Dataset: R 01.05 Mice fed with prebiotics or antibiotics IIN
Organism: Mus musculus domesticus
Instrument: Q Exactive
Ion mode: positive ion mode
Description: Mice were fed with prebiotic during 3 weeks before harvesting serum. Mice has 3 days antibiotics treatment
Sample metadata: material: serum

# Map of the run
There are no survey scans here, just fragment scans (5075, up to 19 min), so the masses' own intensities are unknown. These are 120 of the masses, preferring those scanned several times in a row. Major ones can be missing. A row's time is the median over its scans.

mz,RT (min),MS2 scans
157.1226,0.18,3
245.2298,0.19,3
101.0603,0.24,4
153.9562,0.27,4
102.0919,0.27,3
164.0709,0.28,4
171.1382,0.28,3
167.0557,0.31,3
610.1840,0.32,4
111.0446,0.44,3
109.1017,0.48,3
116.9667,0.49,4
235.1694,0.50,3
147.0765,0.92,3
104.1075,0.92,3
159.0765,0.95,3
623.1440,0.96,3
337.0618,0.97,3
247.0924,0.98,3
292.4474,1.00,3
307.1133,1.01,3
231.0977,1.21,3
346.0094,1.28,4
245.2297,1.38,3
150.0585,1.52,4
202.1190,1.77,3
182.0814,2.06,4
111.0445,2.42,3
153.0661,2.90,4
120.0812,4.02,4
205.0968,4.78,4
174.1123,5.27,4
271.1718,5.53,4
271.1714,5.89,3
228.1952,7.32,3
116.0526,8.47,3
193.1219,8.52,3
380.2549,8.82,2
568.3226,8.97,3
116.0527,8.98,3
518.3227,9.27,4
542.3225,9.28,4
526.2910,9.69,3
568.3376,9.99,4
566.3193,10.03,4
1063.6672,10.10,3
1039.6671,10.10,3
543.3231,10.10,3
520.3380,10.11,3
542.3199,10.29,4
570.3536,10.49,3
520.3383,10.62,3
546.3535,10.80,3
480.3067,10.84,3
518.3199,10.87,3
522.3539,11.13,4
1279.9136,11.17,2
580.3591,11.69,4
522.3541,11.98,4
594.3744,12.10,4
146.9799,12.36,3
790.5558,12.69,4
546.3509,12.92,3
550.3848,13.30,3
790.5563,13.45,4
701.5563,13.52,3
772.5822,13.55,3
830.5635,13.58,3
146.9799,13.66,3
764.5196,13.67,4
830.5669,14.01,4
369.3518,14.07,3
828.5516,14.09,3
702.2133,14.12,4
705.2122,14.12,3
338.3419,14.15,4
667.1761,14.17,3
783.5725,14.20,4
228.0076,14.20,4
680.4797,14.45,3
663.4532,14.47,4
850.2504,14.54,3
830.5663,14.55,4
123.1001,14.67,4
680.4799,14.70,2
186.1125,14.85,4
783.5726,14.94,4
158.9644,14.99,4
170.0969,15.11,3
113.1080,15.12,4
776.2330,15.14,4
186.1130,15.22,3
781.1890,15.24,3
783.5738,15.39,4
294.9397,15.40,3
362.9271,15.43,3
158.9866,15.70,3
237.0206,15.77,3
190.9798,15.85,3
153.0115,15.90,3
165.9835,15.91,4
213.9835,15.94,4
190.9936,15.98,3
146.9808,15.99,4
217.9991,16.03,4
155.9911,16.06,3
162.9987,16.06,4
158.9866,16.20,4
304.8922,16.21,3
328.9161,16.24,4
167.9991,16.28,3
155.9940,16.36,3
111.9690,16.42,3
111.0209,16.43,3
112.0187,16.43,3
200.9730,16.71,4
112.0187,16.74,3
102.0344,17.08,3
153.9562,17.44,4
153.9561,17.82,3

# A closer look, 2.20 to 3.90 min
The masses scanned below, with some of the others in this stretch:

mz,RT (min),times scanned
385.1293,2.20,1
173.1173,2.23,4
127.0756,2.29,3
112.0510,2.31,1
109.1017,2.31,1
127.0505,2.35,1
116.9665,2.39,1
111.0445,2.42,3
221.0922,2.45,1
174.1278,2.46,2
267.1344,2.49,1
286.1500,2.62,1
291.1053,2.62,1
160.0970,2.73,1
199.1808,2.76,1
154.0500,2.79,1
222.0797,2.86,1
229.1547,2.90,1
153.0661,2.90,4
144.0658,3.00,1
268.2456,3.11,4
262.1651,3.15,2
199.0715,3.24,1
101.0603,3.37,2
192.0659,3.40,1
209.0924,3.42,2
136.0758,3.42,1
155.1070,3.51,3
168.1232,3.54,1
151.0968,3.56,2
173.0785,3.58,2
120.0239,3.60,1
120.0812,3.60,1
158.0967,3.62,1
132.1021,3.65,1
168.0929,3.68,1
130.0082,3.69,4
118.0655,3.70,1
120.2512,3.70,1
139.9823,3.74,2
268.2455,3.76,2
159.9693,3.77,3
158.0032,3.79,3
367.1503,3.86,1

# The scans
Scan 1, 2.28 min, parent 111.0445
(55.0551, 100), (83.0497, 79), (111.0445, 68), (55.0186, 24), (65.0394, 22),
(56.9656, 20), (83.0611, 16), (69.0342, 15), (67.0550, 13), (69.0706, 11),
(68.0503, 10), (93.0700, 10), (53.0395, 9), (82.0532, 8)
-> Likely formula C6H6O2 ([M+H]+, ion C6H7O2+). Estimated probability 0.83.
Chance of each structure: Hydroquinone, Oc1ccc(O)cc1 as [M+H]+ (0.14); 6-hydroxyhex-4-ynoic acid, O=C(O)CCC#CCO as [M+H-H2O]+ (0.04); other (0.82)
Peak assignments: 53.0395 C4H5+; 55.0186 C3H3O+; 55.0551 C4H7+; 65.0394 C5H5+; 67.0550 C5H7+; 69.0342 C4H5O+; 83.0497 C5H7O+; 111.0445 C6H7O2+ precursor

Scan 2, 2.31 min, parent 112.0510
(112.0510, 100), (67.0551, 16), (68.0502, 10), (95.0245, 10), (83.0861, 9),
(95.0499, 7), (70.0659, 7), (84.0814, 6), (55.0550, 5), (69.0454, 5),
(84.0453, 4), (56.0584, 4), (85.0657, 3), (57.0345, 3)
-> Likely formula C4H5N3O ([M+H]+, ion C4H6N3O+).

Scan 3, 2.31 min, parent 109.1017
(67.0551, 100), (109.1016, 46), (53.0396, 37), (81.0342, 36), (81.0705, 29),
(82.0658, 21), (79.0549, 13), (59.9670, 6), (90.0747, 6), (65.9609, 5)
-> The ion is C8H13+. Estimated probability 1.00.
Peak assignments: 53.0396 C4H5+; 67.0551 C5H7+; 79.0549 C6H7+; 81.0705 C6H9+; 109.1016 C8H13+ precursor

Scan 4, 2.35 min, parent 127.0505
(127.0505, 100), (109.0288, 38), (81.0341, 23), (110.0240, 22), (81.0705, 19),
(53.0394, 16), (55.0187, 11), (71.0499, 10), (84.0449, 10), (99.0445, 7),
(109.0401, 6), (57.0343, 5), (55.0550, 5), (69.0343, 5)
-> [M+H]+ of C5H6N2O2, probably Thymine, Cc1cnc(O)nc1O. Estimated probability 0.81. Class: Diazines.
Chance of each structure for C5H6N2O2 [M+H]+: Thymine, Cc1cnc(O)nc1O (0.81); other (0.19)
Peak assignments: 53.0394 C4H5+; 55.0187 C3H3O+; 55.0550 C4H7+; 57.0343 C3H5O+; 69.0343 C4H5O+; 71.0499 C4H7O+; 84.0449 C4H6NO+; 109.0401 C5H5N2O+; 110.0240 C5H4NO2+; 127.0505 C5H7N2O2+ precursor

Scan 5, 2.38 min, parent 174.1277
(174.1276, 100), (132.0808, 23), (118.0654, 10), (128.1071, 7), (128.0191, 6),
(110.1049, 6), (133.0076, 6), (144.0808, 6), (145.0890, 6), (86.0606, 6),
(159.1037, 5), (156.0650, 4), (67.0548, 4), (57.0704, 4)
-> Likely formula C12H15N ([M+H]+, ion C12H16N+). Estimated probability 0.92.
Chance of each structure for C12H15N [M+H]+: 2,2,4-Trimethyl-1,2-dihydroquinoline, CC1=CC(C)(C)Nc2ccccc21 (0.34); CC1Cc2cccc3c2N1C(C)C3 (0.04); other (0.62)
Peak assignments: 57.0704 C4H9+; 67.0548 C5H7+; 118.0654 C8H8N+; 132.0808 C9H10N+; 144.0808 C10H10N+; 145.0890 C10H11N+•; 159.1037 C11H13N+•; 174.1276 C12H16N+ precursor

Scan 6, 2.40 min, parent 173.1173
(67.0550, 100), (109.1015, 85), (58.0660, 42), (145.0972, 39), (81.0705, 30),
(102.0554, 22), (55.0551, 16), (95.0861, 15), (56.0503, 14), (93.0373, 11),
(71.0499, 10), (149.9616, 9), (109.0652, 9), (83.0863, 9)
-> Likely formula C9H16O3 ([M+H]+, ion C9H17O3+). Estimated probability 0.88.
Peak assignments: 55.0551 C4H7+; 67.0550 C5H7+; 71.0499 C4H7O+; 81.0705 C6H9+; 83.0863 C6H11+; 95.0861 C7H11+; 109.0652 C7H9O+; 109.1015 C8H13+

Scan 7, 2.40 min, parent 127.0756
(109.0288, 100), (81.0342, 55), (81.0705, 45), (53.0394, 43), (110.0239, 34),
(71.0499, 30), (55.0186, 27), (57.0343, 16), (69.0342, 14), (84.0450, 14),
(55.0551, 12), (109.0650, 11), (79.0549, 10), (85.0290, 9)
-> The ion is C7H11O2+. Estimated probability 0.99.
Peak assignments: 53.0394 C4H5+; 55.0186 C3H3O+; 55.0551 C4H7+; 57.0343 C3H5O+; 69.0342 C4H5O+; 71.0499 C4H7O+; 79.0549 C6H7+; 81.0342 C5H5O+; 81.0705 C6H9+; 85.0290 C4H5O2+; 109.0650 C7H9O+

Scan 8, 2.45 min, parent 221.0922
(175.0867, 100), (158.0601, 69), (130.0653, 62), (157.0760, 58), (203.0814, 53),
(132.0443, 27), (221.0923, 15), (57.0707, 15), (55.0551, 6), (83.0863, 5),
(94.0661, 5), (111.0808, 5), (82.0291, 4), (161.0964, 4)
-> Likely formula C11H12N2O3 ([M+H]+, ion C11H13N2O3+). Estimated probability 0.93.
Chance of each structure for C11H12N2O3 [M+H]+: Oxindolylalanine, NC(CC1C(=O)Nc2ccccc21)C(=O)O (0.37); O=C(O)C1CC2c3ccccc3NOC2N1 (0.04); 2-(3-amino-2-oxo-3,4-dihydro-1H-quinolin-4-yl)acetic acid, NC1C(=O)Nc2ccccc2C1CC(=O)O (0.04); O=C(O)C1CC2(O)c3ccccc3NC2N1 (0.03); other (0.52)
Peak assignments: 55.0551 C4H7+; 57.0707 C4H9+; 82.0291 C4H4NO+; 94.0661 C6H8N+; 111.0808 C7H11O+; 130.0653 C9H8N+; 132.0443 C8H6NO+; 157.0760 C10H9N2+; 158.0601 C10H8NO+; 175.0867 C10H11N2O+; 203.0814 C11H11N2O2+; 221.0923 C11H13N2O3+ precursor

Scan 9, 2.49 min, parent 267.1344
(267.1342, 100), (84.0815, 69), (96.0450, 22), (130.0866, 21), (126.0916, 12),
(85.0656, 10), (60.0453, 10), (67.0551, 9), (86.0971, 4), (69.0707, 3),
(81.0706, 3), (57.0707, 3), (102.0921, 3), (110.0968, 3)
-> Likely formula C13H18N2O4 ([M+H]+, ion C13H19N2O4+). Estimated probability 0.72. Class: Carboxylic acids and derivatives.
Chance of each structure for C13H18N2O4 [M+H]+: CC(=O)NC(CCCCn1ccc(=O)cc1)C(=O)O (in silico) (0.12); CC(=O)NC(CCCC[n+]1cccc(O)c1)C(=O)[O-] (in silico) (0.03); other (0.85)
Peak assignments: 57.0707 C4H9+; 60.0453 C2H6NO+; 67.0551 C5H7+; 69.0707 C5H9+; 81.0706 C6H9+; 84.0815 C5H10N+; 85.0656 C5H9O+; 86.0971 C5H12N+; 96.0450 C5H6NO+; 126.0916 C7H12NO+; 130.0866 C6H12NO2+; 267.1342 C13H19N2O4+ precursor

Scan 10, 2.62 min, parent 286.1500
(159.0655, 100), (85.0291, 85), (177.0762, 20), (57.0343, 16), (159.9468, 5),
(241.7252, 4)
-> Tentative composition C10H24NO8+. This ion alone may not settle the call. Estimated probability 0.81.
Peak assignments: 57.0343 C3H5O+; 85.0291 C4H5O2+; 159.0655 C7H11O4+; 177.0762 C7H13O5+

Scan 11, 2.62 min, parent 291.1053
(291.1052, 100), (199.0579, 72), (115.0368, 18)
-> Tentative composition C10H20NaO8+. Estimated probability 0.85. Class: Glycerolipids.
Chance of each structure for C10H20O8 [M+Na]+: CC1(OCC(O)CO)OC(CO)C(O)C(O)C1O (0.22); COC1C(O)C(CO)OC(OCC(O)CO)C1O (0.09); COC1C(CO)OC(OCC(O)CO)C(O)C1O (0.04); other (0.65)
Peak assignments: 115.0368 C3H8NaO3+; 199.0579 C7H12NaO5+; 291.1052 C10H20NaO8+ precursor

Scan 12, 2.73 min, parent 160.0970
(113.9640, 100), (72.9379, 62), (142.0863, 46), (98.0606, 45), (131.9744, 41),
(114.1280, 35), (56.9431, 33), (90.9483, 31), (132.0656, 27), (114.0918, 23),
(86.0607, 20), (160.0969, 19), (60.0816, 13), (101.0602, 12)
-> Tentative composition C7H14NO3+. This spectrum alone may not be enough to confirm it. Some main peaks are unassigned, so the spectrum may be mixed.

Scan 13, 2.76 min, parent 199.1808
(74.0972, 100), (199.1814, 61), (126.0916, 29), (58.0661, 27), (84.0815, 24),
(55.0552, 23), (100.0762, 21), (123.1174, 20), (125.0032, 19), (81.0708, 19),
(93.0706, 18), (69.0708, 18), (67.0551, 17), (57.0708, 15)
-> The ion is C11H23N2O+. Estimated probability 0.94.
Peak assignments: 55.0552 C4H7+; 57.0708 C4H9+; 58.0661 C3H8N+; 67.0551 C5H7+; 69.0708 C5H9+; 74.0972 C4H12N+; 81.0708 C6H9+; 84.0815 C5H10N+; 93.0706 C7H9+; 100.0762 C5H10NO+; 123.1174 C9H15+; 126.0916 C7H12NO+; 199.1814 C11H23N2O+ precursor

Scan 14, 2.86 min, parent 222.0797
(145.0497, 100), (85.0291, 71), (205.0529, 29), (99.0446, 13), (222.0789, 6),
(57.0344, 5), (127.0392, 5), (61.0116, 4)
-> The ion is C8H16NO4S+. Estimated probability 0.97.
Peak assignments: 57.0344 C3H5O+; 85.0291 C4H5O2+; 99.0446 C5H7O2+; 127.0392 C6H7O3+; 145.0497 C6H9O4+; 205.0529 C8H13O4S+; 222.0789 C8H16NO4S+ precursor

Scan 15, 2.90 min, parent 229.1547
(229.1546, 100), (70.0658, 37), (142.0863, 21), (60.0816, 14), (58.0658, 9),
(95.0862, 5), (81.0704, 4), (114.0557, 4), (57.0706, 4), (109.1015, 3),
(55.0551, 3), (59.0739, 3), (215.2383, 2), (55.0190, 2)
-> The ion is C11H21N2O3+. Estimated probability 0.99. Class: Carboxylic acids and derivatives.
Peak assignments: 55.0190 C3H3O+; 55.0551 C4H7+; 57.0706 C4H9+; 58.0658 C3H8N+; 60.0816 C3H10N+; 70.0658 C4H8N+; 81.0704 C6H9+; 95.0862 C7H11+; 109.1015 C8H13+; 114.0557 C5H8NO2+; 142.0863 C7H12NO2+; 229.1546 C11H21N2O3+ precursor

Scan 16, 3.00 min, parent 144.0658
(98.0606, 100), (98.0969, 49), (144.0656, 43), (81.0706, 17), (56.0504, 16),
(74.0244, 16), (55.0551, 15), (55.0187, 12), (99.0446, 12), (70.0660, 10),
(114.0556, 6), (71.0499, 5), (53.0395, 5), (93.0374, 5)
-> The ion is C6H10NO3+. Estimated probability 0.99. Class: Carboxylic acids and derivatives.
Chance of each structure: O=C1CCCC(C(=O)O)N1 as [M+H]+ (0.12); Aminoadipate, NC(CCCC(=O)O)C(=O)O as [M+H-H2O]+ (0.10); 2-amino-4-oxohex-5-enoic acid, C=CC(=O)CC(N)C(=O)O as [M+H]+ (0.05); other (0.73)
Peak assignments: 53.0395 C4H5+; 55.0187 C3H3O+; 55.0551 C4H7+; 56.0504 C3H6N+; 70.0660 C4H8N+; 71.0499 C4H7O+; 74.0244 C2H4NO2+; 98.0606 C5H8NO+; 99.0446 C5H7O2+; 114.0556 C5H8NO2+; 144.0656 C6H10NO3+ precursor

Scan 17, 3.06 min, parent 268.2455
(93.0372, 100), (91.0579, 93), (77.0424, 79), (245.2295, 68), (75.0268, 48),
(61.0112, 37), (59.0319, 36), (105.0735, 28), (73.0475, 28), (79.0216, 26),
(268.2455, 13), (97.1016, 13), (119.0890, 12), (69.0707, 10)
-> No confident match or formula.

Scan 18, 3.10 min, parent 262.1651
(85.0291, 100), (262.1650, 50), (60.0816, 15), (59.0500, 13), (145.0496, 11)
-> Level 3: CAR 5:0;O | C12H23NO5 | [M+H]+. Only the carbons, unsaturation and extra oxygens of the chain are known.
Peak assignments: 59.0500 C3H7O+; 60.0816 C3H10N+; 85.0291 C4H5O2+; 145.0496 C6H9O4+; 262.1650 C12H24NO5+ precursor

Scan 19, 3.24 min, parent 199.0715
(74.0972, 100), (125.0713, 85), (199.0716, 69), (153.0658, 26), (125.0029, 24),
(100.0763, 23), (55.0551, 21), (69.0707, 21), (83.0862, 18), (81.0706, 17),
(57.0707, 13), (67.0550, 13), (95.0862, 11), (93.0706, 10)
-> Mass differences fit CH2O2 to 153.0658, C2H2O3 to 125.0713. Small ions: 100.0763 C5H10NO+, 74.0972 C4H12N+, 69.0707 C5H9+, 67.0550 C5H7+, 57.0707 C4H9+, 55.0551 C4H7+.

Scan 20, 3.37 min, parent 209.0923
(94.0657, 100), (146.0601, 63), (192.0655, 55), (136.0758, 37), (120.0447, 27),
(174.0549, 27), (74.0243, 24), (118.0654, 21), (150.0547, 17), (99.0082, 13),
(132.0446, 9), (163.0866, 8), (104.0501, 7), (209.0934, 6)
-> [M+H]+ of Kynurenine (C10H12N2O3); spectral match. Nc1ccccc1C(=O)CC(N)C(=O)O.
Peak assignments: 74.0243 C2H4NO2+; 94.0657 C6H8N+ from *c1ccccc1N; 99.0082 C4H3O3+; 104.0501 C7H6N+; 118.0654 C8H8N+; 120.0447 C7H6NO+ from *C(=O)c1ccccc1N; 132.0446 C8H6NO+; 136.0758 C8H10NO+ from *CC(=O)c1ccccc1N; 146.0601 C9H8NO+; 150.0547 C8H8NO2+; 163.0866 C9H11N2O+; 174.0549 C10H8NO2+; 192.0655 C10H10NO3+; 209.0934 C10H13N2O3+ precursor

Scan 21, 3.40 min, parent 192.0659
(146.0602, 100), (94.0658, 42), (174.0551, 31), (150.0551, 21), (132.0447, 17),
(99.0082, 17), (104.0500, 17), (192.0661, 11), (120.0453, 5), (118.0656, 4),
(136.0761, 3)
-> Comes out with scan 20, and together they fit one molecule, C10H12N2O3, as [M+H]+ there and [M+H-NH3]+ here. The ion is then C10H10NO3+.
Peak assignments: 94.0658 C6H8N+; 99.0082 C4H3O3+; 104.0500 C7H6N+; 120.0453 C7H6NO+; 132.0447 C8H6NO+; 146.0602 C9H8NO+; 150.0551 C8H8NO2+; 174.0551 C10H8NO2+; 192.0661 C10H10NO3+ precursor

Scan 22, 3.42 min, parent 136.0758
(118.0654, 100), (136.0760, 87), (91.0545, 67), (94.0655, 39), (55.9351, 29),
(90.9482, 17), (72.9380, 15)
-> The ion is C8H10NO+. Possibly formed in the source. Estimated probability 1.00.
Peak assignments: 91.0545 C7H7+; 94.0655 C6H8N+; 118.0654 C8H8N+; 136.0760 C8H10NO+ precursor

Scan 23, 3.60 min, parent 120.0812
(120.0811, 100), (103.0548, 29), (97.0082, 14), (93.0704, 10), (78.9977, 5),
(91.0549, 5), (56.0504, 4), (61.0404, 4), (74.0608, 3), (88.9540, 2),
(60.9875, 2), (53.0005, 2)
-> The ion is C8H10N+. Estimated probability 1.00.
Peak assignments: 56.0504 C3H6N+; 91.0549 C7H7+; 93.0704 C7H9+; 103.0548 C8H7+; 120.0811 C8H10N+ precursor

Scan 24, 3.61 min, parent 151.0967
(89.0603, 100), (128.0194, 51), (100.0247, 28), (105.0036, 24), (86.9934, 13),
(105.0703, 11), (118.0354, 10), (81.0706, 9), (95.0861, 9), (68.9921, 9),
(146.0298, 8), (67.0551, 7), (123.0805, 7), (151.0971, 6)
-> [M+H]+ of C6H14O4, probably Triethylene glycol, OCCOCCOCCO. Some main peaks are unassigned, so the spectrum may be mixed.

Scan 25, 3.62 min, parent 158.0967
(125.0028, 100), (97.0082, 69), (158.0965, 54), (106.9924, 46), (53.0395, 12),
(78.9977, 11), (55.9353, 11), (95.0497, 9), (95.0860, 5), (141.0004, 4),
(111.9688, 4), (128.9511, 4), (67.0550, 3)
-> Small ions: 53.0395 C4H5+.

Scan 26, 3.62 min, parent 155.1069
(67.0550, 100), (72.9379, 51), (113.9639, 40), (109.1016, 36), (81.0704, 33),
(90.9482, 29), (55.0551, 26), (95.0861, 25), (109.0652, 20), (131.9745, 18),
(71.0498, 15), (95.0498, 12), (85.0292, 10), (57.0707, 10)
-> Likely formula C9H14O2 ([M+H]+, ion C9H15O2+). Estimated probability 0.89.
Chance of each structure for C9H14O2 [M+H]+: 2-nonen-4-olide, CCCCCC1C=CC(=O)O1 (0.12); other (0.88)
Peak assignments: 55.0551 C4H7+; 57.0707 C4H9+; 67.0550 C5H7+; 71.0498 C4H7O+; 81.0704 C6H9+; 85.0292 C4H5O2+; 95.0498 C6H7O+; 95.0861 C7H11+; 109.0652 C7H9O+; 109.1016 C8H13+

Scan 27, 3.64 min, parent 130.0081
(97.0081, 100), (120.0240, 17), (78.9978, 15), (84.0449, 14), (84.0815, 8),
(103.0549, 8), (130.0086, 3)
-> Probably not a sample metabolite as such: aluminium adduct ion, AlC3H5NO3+. Estimated probability 0.52.

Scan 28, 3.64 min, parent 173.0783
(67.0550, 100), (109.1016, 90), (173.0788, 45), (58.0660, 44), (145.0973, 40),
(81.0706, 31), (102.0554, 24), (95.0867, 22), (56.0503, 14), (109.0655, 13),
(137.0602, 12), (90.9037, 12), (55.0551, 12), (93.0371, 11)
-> Elutes with scan 24, and together they fit one molecule, C6H14O4, as [M+H]+ there and [M+Na]+ here. So this ion is probably C6H14NaO4+.

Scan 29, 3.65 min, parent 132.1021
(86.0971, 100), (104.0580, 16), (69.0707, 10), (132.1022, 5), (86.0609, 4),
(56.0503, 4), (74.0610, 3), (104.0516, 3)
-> Likely formula C6H13NO2 ([M+H]+, ion C6H14NO2+). Estimated probability 0.94. Class: Carboxylic acids and derivatives.
Chance of each structure for C6H13NO2 [M+H]+: Isoleucine, CCC(C)C(N)C(=O)O (0.31); Leucine, CC(C)CC(N)C(=O)O (0.05); other (0.64)
Peak assignments: 69.0707 C5H9+; 86.0609 C4H8NO+; 86.0971 C5H12N+; 132.1022 C6H14NO2+ precursor

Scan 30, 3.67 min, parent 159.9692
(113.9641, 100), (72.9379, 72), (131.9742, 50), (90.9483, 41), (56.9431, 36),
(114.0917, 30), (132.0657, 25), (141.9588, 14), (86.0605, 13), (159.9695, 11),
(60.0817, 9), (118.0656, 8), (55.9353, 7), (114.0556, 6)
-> Likely inorganic or metal-containing ion. Estimated probability 0.80.

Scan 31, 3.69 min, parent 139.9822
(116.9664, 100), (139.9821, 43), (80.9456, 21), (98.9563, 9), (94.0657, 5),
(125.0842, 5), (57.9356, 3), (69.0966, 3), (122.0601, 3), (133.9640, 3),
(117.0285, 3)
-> Likely inorganic or metal-containing ion. Estimated probability 0.80.

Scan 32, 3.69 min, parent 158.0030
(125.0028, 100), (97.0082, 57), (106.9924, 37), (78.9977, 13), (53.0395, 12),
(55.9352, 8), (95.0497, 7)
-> Small ions: 53.0395 C4H5+.

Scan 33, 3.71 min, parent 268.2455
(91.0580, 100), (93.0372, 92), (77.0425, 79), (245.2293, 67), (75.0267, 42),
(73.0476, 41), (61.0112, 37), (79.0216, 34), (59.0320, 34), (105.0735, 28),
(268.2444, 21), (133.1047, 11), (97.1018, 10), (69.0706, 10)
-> No confident match or formula.

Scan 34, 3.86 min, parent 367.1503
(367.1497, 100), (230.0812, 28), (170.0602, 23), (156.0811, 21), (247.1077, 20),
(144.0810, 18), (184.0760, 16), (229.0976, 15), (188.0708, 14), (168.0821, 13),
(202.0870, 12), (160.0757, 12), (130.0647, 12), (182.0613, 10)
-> The ion at 184.0760 would be the monomer if this is a proton-bound dimer. Ranked ion formulas (unconfirmed): C17H23N2O7+ 0.18. Small ions: 156.0811 C11H10N+, 144.0810 C10H10N+, 130.0647 C9H8N+. Commonly read as 130.0647 (indole methylene), though other structures fit.

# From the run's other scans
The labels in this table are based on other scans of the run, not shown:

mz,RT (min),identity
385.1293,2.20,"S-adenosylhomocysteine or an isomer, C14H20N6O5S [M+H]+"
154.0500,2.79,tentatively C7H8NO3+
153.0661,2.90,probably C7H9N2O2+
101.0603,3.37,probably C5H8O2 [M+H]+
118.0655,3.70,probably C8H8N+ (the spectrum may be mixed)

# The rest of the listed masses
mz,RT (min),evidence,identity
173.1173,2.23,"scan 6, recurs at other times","probably C9H16O3 [M+H]+ (perhaps background, or a peak's tail)"
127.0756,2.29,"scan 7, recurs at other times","C7H11O2+ (perhaps background, or a peak's tail)"
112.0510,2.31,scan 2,probably C4H5N3O [M+H]+
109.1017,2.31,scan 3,C8H13+
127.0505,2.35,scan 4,"likely Thymine, C5H6N2O2 [M+H]+"
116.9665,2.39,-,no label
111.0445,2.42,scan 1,probably C6H6O2 [M+H]+
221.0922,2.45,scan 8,probably C11H12N2O3 [M+H]+
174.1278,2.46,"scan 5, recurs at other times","probably C12H15N [M+H]+ (perhaps background, or a peak's tail)"
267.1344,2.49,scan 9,probably C13H18N2O4 [M+H]+
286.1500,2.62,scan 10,tentatively C10H24NO8+
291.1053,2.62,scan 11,tentatively C10H20NaO8+
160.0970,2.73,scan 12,tentatively C7H14NO3+ (the spectrum may be mixed)
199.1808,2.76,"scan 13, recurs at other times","C11H23N2O+ (perhaps background, or a peak's tail)"
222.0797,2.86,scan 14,C8H16NO4S+
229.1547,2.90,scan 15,C11H21N2O3+
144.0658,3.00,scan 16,C6H10NO3+
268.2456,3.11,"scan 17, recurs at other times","no label (perhaps background, or a peak's tail)"
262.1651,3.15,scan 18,"CAR 5:0;O, C12H23NO5 [M+H]+"
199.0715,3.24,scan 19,no label
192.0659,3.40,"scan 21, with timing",probably [M+H-NH3]+ of the molecule that gives 209.0924 (putatively Kynurenine)
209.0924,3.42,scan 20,"putatively Kynurenine, C10H12N2O3 [M+H]+"
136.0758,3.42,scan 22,C8H10NO+
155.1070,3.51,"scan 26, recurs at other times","probably C9H14O2 [M+H]+ (perhaps background, or a peak's tail)"
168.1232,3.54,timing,"probably [M+NH4]+ of the molecule that gives 151.0968 (likely Triethylene glycol), usually a lab contaminant"
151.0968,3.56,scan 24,"likely Triethylene glycol, C6H14O4 [M+H]+ (the spectrum may be mixed), usually a lab contaminant"
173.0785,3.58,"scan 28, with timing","probably [M+Na]+ of the molecule that gives 151.0968 (likely Triethylene glycol), usually a lab contaminant"
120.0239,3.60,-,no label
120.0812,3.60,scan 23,C8H10N+
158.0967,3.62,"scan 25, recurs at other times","no label (perhaps background, or a peak's tail)"
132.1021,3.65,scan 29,probably C6H13NO2 [M+H]+
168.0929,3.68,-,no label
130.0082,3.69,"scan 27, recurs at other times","probably an aluminium adduct ion (perhaps background, or a peak's tail)"
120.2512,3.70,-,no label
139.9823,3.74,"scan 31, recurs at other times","probably an inorganic or metal-containing ion (perhaps background, or a peak's tail)"
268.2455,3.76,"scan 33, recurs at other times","no label (perhaps background, or a peak's tail)"
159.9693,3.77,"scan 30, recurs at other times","probably an inorganic or metal-containing ion (perhaps background, or a peak's tail)"
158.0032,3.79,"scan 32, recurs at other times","no label (perhaps background, or a peak's tail)"
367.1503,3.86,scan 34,no label

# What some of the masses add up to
- At 3.42 min, 2 masses probably come from one molecule, putatively Kynurenine (C10H12N2O3): 209.0924 [M+H]+ and 192.0659 [M+H-NH3]+.
- At 3.56 min, 3 masses probably come from one molecule, likely Triethylene glycol (C6H14O4), usually a lab contaminant: 151.0968 [M+H]+, 173.0785 [M+Na]+ and 168.1232 [M+NH4]+.